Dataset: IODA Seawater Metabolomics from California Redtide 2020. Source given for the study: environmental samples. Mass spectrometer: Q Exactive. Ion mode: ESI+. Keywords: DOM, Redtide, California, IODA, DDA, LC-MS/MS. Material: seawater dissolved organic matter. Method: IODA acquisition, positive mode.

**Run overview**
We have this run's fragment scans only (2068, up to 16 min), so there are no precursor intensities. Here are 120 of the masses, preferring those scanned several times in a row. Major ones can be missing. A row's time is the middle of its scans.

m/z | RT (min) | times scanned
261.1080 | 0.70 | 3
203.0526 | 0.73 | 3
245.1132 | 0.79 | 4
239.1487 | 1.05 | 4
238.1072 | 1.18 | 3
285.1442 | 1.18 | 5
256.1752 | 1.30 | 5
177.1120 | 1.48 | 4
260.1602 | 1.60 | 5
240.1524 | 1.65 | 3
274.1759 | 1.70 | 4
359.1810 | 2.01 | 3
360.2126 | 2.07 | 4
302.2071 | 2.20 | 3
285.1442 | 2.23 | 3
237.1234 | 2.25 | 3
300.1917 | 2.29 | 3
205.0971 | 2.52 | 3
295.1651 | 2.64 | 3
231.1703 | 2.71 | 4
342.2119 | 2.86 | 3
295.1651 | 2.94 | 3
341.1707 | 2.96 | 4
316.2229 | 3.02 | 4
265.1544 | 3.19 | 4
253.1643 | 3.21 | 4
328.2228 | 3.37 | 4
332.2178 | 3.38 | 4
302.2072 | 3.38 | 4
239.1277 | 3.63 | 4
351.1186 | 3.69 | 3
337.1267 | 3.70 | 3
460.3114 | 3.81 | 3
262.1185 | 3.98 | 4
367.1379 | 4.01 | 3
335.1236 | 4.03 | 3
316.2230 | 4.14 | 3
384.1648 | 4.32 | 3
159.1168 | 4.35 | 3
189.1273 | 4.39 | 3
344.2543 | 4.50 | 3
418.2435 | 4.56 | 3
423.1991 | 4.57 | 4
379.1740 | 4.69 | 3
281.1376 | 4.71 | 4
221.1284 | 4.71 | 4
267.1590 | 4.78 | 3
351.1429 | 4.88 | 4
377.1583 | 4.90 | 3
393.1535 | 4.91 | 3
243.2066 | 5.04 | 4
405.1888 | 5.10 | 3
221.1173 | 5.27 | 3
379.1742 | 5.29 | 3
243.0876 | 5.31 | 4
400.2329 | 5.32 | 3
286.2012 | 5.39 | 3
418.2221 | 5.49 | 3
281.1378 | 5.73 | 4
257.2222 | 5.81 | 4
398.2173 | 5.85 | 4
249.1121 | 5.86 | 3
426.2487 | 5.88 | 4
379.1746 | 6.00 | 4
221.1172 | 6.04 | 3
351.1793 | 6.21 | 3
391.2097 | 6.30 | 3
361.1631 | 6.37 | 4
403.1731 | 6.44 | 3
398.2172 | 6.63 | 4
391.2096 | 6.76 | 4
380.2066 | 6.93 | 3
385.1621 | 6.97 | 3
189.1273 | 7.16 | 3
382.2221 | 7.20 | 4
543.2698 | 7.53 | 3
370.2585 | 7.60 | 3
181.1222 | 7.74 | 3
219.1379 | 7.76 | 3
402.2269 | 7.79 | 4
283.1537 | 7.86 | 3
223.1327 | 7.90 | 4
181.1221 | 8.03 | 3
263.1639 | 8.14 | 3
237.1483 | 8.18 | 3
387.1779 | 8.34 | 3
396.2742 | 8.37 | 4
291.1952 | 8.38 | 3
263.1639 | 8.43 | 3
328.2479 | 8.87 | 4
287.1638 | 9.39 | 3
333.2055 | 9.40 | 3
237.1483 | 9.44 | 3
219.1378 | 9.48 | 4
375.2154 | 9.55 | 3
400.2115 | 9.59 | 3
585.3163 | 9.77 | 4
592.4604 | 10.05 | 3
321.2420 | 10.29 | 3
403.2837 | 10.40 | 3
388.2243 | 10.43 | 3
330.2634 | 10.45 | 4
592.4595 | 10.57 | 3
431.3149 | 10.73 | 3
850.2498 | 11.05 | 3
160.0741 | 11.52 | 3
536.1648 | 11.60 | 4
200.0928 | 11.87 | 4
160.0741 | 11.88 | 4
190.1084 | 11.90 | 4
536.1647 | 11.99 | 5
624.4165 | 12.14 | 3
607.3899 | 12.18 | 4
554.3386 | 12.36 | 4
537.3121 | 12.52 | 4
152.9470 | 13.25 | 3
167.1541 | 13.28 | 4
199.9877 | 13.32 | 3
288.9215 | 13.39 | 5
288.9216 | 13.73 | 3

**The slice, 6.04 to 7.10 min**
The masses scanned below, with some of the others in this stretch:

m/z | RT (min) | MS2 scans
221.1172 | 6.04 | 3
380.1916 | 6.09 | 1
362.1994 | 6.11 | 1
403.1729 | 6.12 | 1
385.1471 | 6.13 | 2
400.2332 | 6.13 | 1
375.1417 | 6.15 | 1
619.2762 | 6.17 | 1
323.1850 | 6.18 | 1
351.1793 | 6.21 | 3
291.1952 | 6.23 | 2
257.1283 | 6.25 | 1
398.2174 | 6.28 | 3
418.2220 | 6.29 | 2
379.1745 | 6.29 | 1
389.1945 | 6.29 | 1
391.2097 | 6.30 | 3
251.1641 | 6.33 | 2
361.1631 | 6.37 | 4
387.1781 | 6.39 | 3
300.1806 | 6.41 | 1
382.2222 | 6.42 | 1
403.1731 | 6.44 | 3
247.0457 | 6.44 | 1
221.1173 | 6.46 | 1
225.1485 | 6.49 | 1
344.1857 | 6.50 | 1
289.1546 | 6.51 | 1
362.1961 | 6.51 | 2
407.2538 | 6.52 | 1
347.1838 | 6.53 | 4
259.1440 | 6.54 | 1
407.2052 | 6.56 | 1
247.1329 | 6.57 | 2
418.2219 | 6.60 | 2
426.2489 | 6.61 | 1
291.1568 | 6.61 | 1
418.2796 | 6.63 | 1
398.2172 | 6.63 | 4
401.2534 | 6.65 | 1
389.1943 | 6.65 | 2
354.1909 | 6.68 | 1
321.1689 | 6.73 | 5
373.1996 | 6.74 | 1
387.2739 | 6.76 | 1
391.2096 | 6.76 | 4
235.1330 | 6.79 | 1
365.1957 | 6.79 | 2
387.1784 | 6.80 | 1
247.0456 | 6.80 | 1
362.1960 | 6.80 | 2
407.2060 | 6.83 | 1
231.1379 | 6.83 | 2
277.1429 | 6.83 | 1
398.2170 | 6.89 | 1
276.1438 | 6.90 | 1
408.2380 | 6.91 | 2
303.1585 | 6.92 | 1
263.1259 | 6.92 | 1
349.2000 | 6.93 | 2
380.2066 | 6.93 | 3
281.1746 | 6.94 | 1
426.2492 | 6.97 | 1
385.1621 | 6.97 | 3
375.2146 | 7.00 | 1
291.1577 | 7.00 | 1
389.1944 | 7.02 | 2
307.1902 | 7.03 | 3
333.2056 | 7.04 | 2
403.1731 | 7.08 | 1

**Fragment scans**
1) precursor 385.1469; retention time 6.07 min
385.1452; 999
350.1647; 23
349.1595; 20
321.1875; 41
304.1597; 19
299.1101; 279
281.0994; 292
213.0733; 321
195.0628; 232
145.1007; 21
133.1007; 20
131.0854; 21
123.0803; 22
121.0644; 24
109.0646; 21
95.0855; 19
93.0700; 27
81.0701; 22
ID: Assigned ions: 281.0994 C12H18NaO6+, 213.0733 C8H14NaO5+. Likely formula C16H26O9 ([M+Na]+, ion C16H26NaO9+).
Chance of each structure for C16H26O9 [M+Na]+:
  CC(O)CC(=O)OC(C)CC(=O)OC(C)CC(=O)OC(C)CC(=O)O, p=46%
  CCC(O)C(=O)OC(CC)C(=O)OC(CC)C(=O)OC(CC)C(=O)O, p=4%
  other, p=50%

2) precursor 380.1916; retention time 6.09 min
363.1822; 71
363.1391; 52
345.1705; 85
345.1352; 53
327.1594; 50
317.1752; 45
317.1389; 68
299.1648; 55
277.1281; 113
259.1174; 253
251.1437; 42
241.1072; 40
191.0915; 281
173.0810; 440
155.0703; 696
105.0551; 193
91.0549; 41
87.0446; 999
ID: Comes out with scan 1, and the two masses fit one molecule, C16H26O9, as [M+Na]+ there and [M+NH4]+ here. [M+NH4]+ of C16H26O9; best candidate, uncertain: CC(O)CC(=O)OC(C)CC(=O)OC(C)CC(=O)OC(C)CC(=O)O.
Chance of each structure for C16H26O9 [M+NH4]+:
  CC(O)CC(=O)OC(C)CC(=O)OC(C)CC(=O)OC(C)CC(=O)O, p=70%
  other, p=30%

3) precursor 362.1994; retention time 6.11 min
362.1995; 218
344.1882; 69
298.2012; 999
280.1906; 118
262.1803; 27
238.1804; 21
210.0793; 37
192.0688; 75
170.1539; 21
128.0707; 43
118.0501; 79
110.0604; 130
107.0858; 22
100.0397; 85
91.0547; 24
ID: Peaks explained: 298.2012 C16H28NO4+, 280.1906 C16H26NO3+, 192.0688 C7H14NO3S+, 118.0501 C4H8NO3+, 110.0604 C6H8NO+, 100.0397 C4H6NO2+. Formula only (level 4): C17H31NO5S, [M+H]+.

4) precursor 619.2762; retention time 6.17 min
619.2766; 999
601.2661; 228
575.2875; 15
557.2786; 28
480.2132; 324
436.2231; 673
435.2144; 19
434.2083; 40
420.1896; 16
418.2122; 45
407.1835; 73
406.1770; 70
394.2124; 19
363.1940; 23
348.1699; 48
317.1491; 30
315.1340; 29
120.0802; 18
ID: Likely formula C33H38N4O8 ([M+H]+, ion C33H39N4O8+).

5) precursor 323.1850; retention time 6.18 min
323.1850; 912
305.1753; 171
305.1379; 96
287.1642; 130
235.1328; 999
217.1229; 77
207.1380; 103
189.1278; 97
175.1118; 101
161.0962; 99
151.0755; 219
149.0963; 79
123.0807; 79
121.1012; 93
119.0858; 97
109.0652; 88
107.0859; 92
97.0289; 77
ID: Ion formula C18H27O5+; adduct and structure open.

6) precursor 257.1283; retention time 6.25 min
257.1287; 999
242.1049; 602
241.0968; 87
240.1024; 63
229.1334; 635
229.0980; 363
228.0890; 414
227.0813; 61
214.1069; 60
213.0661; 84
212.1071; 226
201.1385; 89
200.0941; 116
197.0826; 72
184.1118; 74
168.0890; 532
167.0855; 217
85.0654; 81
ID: Fragments: 229.1334 C14H17N2O+, 229.0980 C13H13N2O2+, 212.1071 C14H14NO+. Ion formula C15H17N2O2+; adduct and structure open.

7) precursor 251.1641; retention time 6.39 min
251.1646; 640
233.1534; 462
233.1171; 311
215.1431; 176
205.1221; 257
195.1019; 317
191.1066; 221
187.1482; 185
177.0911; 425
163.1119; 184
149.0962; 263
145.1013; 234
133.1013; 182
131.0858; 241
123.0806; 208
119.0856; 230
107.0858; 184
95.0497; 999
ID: Peaks explained: 233.1534 C15H21O2+, 177.0911 C11H13O2+, 149.0962 C10H13O+, 95.0497 C6H7O+. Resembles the [M+H-H2O]+ spectrum of artemisinin (CC1CCC2C(C)C(=O)OC3OC4(C)CCC1C32OO4, m/z 265.1434); the precursor differs by +H2 -O. That gives C15H23O3+. The scaffold is a hypothesis.

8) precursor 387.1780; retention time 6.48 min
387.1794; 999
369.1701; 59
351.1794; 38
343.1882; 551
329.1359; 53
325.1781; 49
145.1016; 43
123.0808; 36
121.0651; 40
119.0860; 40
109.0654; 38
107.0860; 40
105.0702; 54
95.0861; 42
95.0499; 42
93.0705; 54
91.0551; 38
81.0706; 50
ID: Likely formula C20H28O6 ([M+Na]+, ion C20H28NaO6+).

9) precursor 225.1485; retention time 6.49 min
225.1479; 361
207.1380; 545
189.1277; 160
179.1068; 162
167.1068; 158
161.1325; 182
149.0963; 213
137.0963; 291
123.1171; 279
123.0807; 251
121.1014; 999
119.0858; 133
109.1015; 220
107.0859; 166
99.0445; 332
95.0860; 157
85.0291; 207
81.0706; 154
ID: Assigned product ions: 207.1380 C13H19O2+, 99.0445 C5H7O2+. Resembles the [M+H]+ spectrum of Walleminone (C=C1CC(O)C(O)C(C)C(=O)CC2C1CC2(C)C, m/z 253.1798); the precursor differs by -C2H4. That gives C13H20O3 ([M+H]+). Treat the relationship as a lead only.

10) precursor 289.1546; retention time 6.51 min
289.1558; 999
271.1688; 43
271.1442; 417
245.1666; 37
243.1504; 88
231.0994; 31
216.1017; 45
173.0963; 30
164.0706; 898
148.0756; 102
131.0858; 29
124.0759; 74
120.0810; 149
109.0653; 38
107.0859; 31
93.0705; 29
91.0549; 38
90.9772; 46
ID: Ion formula C16H21N2O3+; adduct and structure open.

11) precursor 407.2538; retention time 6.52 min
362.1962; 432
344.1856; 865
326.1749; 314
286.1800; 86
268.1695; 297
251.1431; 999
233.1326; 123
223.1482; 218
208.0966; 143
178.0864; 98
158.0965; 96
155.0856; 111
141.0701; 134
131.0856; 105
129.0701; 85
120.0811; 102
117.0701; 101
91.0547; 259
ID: Losses from the precursor: C2H7N to 362.1962. Fragments with one fitting formula: 155.0856 C12H11+, 141.0701 C11H9+, 120.0811 C8H10N+, 117.0701 C9H9+, 91.0547 C7H7+. Possible markers: 91.0547 (benzyl or tropylium). Ranked ion formulas (unconfirmed): C22H35N2O5+, score 0.34. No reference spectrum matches.

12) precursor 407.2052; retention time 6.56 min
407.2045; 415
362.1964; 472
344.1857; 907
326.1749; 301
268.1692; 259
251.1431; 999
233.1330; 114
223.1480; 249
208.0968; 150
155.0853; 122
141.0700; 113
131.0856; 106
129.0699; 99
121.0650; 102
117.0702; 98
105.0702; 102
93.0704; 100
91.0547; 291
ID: Ion formula probably C22H31O7+. This scan alone may not settle the call.

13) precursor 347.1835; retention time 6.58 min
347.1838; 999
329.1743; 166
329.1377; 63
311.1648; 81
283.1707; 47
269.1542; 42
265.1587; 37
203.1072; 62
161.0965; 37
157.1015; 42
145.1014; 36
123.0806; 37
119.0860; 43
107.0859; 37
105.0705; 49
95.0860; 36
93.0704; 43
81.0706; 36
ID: Losses from the precursor: H2O to 329.1743. Ion formula probably C20H27O5+. This scan alone may not settle the call.

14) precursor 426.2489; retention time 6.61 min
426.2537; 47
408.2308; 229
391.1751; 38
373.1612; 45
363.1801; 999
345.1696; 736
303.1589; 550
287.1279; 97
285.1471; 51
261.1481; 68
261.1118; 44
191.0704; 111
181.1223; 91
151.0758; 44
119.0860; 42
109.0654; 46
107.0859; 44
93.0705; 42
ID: Ranked ion formulas (unconfirmed): C22H36NO7+, score 0.25. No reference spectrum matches.

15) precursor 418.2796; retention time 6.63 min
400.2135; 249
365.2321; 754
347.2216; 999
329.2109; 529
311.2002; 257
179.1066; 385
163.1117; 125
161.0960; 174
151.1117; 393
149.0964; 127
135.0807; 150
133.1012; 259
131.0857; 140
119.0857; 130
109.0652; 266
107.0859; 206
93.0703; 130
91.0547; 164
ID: Ion formula C21H40NO7+; adduct and structure open. This ion alone may not settle the call.

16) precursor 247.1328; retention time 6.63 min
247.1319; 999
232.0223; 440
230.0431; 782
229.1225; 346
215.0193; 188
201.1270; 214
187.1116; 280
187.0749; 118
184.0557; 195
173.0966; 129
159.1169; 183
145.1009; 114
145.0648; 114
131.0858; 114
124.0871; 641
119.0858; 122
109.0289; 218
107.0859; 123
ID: Losses from the precursor: H2O to 229.1225, CH2O2 to 201.1270, C2H4O2 to 187.1116. Ion formula C15H19O3+; adduct and structure open.

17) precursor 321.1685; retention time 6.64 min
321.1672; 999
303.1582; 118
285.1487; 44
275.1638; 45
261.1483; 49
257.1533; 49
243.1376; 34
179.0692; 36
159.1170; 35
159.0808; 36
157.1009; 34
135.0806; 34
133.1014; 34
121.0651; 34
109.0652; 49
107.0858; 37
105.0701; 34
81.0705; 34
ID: Losses from the precursor: H2O to 303.1582, CH2O2 to 275.1638, C2H4O2 to 261.1483, CH2O2 + H2O to 257.1533. Fragments with one fitting formula: 159.1170 C12H15+, 121.0651 C8H9O+, 109.0652 C7H9O+, 107.0858 C8H11+, 105.0701 C8H9+. No formula scored well. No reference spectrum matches.

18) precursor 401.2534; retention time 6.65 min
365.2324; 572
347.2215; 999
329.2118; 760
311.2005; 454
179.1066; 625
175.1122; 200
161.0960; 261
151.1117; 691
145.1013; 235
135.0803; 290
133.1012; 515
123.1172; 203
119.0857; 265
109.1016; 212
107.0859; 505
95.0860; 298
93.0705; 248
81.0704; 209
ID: Likely formula C21H36O7 ([M+H]+, ion C21H37O7+).

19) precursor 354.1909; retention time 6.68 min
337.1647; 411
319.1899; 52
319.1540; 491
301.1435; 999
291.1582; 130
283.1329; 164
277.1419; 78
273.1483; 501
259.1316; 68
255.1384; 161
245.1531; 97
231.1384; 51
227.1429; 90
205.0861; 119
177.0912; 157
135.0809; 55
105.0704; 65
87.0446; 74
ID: Assigned ions: 337.1647 C18H25O6+, 319.1540 C18H23O5+, 301.1435 C18H21O4+, 273.1483 C17H21O3+. Likely formula C18H24O6 ([M+NH4]+, ion C18H28NO6+).

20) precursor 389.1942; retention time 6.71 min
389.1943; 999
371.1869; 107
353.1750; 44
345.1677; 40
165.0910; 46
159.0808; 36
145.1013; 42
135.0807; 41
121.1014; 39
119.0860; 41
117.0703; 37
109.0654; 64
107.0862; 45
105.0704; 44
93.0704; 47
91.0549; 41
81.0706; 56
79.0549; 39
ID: Losses from the precursor: 2 H2O to 353.1750. Assigned ions: 371.1869 C22H27O5+, 165.0910 C10H13O2+, 109.0654 C7H9O+, 107.0862 C8H11+, 93.0704 C7H9+, 81.0706 C6H9+. Ion formula probably C22H29O6+.

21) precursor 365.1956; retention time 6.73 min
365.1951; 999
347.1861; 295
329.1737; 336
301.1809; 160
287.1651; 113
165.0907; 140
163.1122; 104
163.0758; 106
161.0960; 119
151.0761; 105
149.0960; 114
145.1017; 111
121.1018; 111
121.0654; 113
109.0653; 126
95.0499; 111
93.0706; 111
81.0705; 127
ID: Losses from the precursor: H2O to 347.1861, CH2O2 + H2O to 301.1809. Ion formula C20H29O6+; adduct and structure open.

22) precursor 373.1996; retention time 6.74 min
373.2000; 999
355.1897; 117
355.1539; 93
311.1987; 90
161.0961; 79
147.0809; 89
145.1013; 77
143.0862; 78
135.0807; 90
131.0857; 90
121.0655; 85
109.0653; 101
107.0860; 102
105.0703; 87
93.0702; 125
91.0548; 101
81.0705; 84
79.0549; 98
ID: Ion formula probably C22H29O5+.

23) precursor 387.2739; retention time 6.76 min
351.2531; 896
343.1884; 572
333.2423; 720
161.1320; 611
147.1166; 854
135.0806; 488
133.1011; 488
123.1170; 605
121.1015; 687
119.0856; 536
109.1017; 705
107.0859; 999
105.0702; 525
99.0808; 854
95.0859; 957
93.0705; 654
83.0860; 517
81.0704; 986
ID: Peaks explained: 107.0859 C8H11+, 81.0704 C6H9+. Likely formula C21H38O6 ([M+H]+, ion C21H39O6+).

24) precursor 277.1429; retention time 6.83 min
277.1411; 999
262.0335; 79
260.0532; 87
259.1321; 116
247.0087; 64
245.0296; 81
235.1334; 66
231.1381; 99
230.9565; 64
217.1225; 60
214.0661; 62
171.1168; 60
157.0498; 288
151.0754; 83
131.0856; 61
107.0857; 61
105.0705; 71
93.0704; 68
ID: Losses from the precursor: H2O to 259.1321, C2H2O to 235.1334, CH2O2 to 231.1381, C2H4O2 to 217.1225. Fragments with one fitting formula: 171.1168 C13H15+, 157.0498 C7H9O4+, 107.0857 C8H11+, 105.0705 C8H9+, 93.0704 C7H9+. No formula scored well. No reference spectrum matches.

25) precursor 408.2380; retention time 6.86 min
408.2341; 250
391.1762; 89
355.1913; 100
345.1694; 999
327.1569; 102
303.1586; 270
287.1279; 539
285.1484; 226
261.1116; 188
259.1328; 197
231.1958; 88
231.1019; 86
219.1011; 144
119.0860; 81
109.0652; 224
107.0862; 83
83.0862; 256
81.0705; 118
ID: Fragments with one fitting formula: 119.0860 C9H11+, 109.0652 C7H9O+, 107.0862 C8H11+, 83.0862 C6H11+, 81.0705 C6H9+. Ranked ion formulas (unconfirmed): C22H34NO6+, score 0.60. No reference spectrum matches.

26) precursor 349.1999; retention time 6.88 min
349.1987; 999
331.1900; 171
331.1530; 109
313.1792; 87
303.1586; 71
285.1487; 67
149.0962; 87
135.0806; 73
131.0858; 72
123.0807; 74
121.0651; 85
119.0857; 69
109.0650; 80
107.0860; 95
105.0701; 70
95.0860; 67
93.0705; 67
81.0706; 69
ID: Losses from the precursor: H2O to 331.1900, 2 H2O to 313.1792, C2H6O to 303.1586. Fragments with one fitting formula: 149.0962 C10H13O+, 123.0807 C8H11O+, 121.0651 C8H9O+, 109.0650 C7H9O+, 107.0860 C8H11+. No formula scored well. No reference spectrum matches.

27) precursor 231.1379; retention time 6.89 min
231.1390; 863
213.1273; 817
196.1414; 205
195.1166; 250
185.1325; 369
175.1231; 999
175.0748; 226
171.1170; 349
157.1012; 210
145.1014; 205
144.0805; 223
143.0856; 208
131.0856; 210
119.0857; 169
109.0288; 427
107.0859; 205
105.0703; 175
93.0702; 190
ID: Losses from the precursor: H2O to 213.1273, 2 H2O to 195.1166, CH2O2 to 185.1325, C2H4O2 to 171.1170. Ion formula C15H19O2+; adduct and structure open.

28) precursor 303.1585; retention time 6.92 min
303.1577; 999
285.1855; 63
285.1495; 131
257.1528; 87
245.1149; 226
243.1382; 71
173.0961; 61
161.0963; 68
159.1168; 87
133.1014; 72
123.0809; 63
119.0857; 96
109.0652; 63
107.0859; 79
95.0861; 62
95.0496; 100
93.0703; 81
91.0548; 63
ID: Losses from the precursor: H2O to 285.1495, CH2O2 to 257.1528, C2H4O2 to 243.1382. Peaks explained: 285.1495 C18H21O3+, 159.1168 C12H15+, 119.0857 C9H11+, 107.0859 C8H11+, 95.0496 C6H7O+, 93.0703 C7H9+. Ion formula C18H23O4+; adduct and structure open.

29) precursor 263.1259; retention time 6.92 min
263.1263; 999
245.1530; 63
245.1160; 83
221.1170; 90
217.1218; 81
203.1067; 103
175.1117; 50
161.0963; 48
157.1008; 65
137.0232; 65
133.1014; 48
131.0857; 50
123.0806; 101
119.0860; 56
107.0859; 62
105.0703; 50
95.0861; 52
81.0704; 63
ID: Losses from the precursor: H2O to 245.1160, C2H2O to 221.1170, CH2O2 to 217.1218. Ion formula probably C13H20NaO4+. The call may need more than this one scan.

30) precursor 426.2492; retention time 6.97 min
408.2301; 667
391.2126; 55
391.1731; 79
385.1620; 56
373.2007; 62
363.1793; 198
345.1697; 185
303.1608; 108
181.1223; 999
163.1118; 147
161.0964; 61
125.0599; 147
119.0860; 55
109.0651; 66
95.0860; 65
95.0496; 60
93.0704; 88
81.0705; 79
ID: Fragments with one fitting formula: 163.1118 C11H15O+, 125.0599 C7H9O2+, 109.0651 C7H9O+, 93.0704 C7H9+, 81.0705 C6H9+. No formula scored well. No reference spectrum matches.

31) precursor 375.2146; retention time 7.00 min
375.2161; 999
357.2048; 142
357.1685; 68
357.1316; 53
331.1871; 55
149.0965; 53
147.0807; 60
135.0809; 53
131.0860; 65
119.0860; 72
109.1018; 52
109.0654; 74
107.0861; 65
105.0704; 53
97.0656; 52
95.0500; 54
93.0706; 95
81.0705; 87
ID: Losses from the precursor: H2O to 357.2048. Ion formula probably C20H32NaO5+.

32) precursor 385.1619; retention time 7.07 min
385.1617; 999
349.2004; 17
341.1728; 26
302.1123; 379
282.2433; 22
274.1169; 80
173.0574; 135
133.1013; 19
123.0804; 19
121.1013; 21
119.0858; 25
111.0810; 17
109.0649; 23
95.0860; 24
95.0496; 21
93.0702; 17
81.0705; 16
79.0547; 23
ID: Assigned product ions: 341.1728 C19H26NaO4+, 173.0574 C9H10NaO2+, 119.0858 C9H11+, 95.0860 C7H11+. Ion formula probably C20H26NaO6+.

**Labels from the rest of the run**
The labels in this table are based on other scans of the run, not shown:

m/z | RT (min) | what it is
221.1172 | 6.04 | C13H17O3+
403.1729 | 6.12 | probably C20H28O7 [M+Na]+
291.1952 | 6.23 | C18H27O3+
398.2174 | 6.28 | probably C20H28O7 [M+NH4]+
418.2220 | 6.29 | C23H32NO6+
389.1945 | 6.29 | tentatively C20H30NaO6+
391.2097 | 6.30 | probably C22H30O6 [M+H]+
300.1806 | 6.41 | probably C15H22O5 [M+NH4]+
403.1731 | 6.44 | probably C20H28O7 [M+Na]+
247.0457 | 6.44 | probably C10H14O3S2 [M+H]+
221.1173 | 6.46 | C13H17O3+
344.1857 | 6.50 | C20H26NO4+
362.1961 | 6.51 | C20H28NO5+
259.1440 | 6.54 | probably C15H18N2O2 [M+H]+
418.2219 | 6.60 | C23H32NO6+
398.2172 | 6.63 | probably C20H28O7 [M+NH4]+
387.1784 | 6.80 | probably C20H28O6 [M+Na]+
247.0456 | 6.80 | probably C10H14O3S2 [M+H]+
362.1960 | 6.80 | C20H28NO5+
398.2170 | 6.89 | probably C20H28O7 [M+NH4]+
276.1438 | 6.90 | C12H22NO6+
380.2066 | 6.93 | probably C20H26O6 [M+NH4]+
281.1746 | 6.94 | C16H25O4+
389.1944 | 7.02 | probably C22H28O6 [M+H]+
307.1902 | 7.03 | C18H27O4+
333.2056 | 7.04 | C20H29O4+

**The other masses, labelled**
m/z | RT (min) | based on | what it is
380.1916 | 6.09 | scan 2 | tentatively CC(O)CC(=O)OC(C)CC(=O)OC(C)CC(=O)OC(C)CC(=O)O, C16H26O9 [M+NH4]+
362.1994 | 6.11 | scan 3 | probably C17H31NO5S [M+H]+
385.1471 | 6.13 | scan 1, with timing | probably [M+Na]+ of the molecule that gives 380.1916 (C16H26O9)
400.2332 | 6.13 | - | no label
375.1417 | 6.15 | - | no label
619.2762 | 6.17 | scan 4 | probably C33H38N4O8 [M+H]+
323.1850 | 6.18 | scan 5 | C18H27O5+
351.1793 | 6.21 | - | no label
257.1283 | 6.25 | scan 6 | C15H17N2O2+
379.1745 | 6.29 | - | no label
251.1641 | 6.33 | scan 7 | C15H23O3+
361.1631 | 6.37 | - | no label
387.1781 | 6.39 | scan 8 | probably C20H28O6 [M+Na]+
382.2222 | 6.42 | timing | probably [M+NH4]+ of the molecule that gives 387.1781 (C20H28O6)
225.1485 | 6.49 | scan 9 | probably C13H20O3 [M+H]+
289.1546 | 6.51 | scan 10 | C16H21N2O3+
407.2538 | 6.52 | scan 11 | no label
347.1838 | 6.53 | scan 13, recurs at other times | tentatively C20H27O5+ (perhaps background, or a peak's tail)
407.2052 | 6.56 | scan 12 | tentatively C22H31O7+
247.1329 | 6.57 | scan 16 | C15H19O3+
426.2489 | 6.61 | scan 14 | no label
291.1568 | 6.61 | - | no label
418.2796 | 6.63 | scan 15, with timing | probably [M+NH4]+ of the molecule that gives 401.2534 (C21H36O7)
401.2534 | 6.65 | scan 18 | probably C21H36O7 [M+H]+
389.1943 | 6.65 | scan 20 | tentatively C22H29O6+
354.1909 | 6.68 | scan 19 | probably C18H24O6 [M+NH4]+
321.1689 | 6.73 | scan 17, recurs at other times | no label (perhaps background, or a peak's tail)
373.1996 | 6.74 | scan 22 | tentatively C22H29O5+
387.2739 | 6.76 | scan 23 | probably C21H38O6 [M+H]+
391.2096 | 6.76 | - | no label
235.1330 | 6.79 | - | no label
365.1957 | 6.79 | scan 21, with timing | probably [M+H]+ of the molecule that gives 387.1784 (C20H28O6)
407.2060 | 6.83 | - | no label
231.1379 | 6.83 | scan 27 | C15H19O2+
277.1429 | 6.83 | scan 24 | no label
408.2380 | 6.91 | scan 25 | no label
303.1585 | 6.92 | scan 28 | C18H23O4+
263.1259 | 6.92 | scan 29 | tentatively C13H20NaO4+
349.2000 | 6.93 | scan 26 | no label
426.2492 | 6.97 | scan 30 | no label
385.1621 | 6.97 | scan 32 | tentatively C20H26NaO6+
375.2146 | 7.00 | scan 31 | tentatively C20H32NaO5+
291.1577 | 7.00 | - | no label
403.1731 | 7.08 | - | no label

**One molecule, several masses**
- At 6.09 min, 2 masses probably come from one molecule, tentatively CC(O)CC(=O)OC(C)CC(=O)OC(C)CC(=O)OC(C)CC(=O)O (C16H26O9): 380.1916 [M+NH4]+ and 385.1471 [M+Na]+.
- At 6.39 min, 2 masses probably come from one molecule, C20H28O6: 387.1781 [M+Na]+ and 382.2222 [M+NH4]+.
- At 6.65 min, 2 masses probably come from one molecule, C21H36O7: 401.2534 [M+H]+ and 418.2796 [M+NH4]+.
- At 6.80 min, 2 masses probably come from one molecule, C20H28O6: 387.1784 [M+Na]+ and 365.1957 [M+H]+.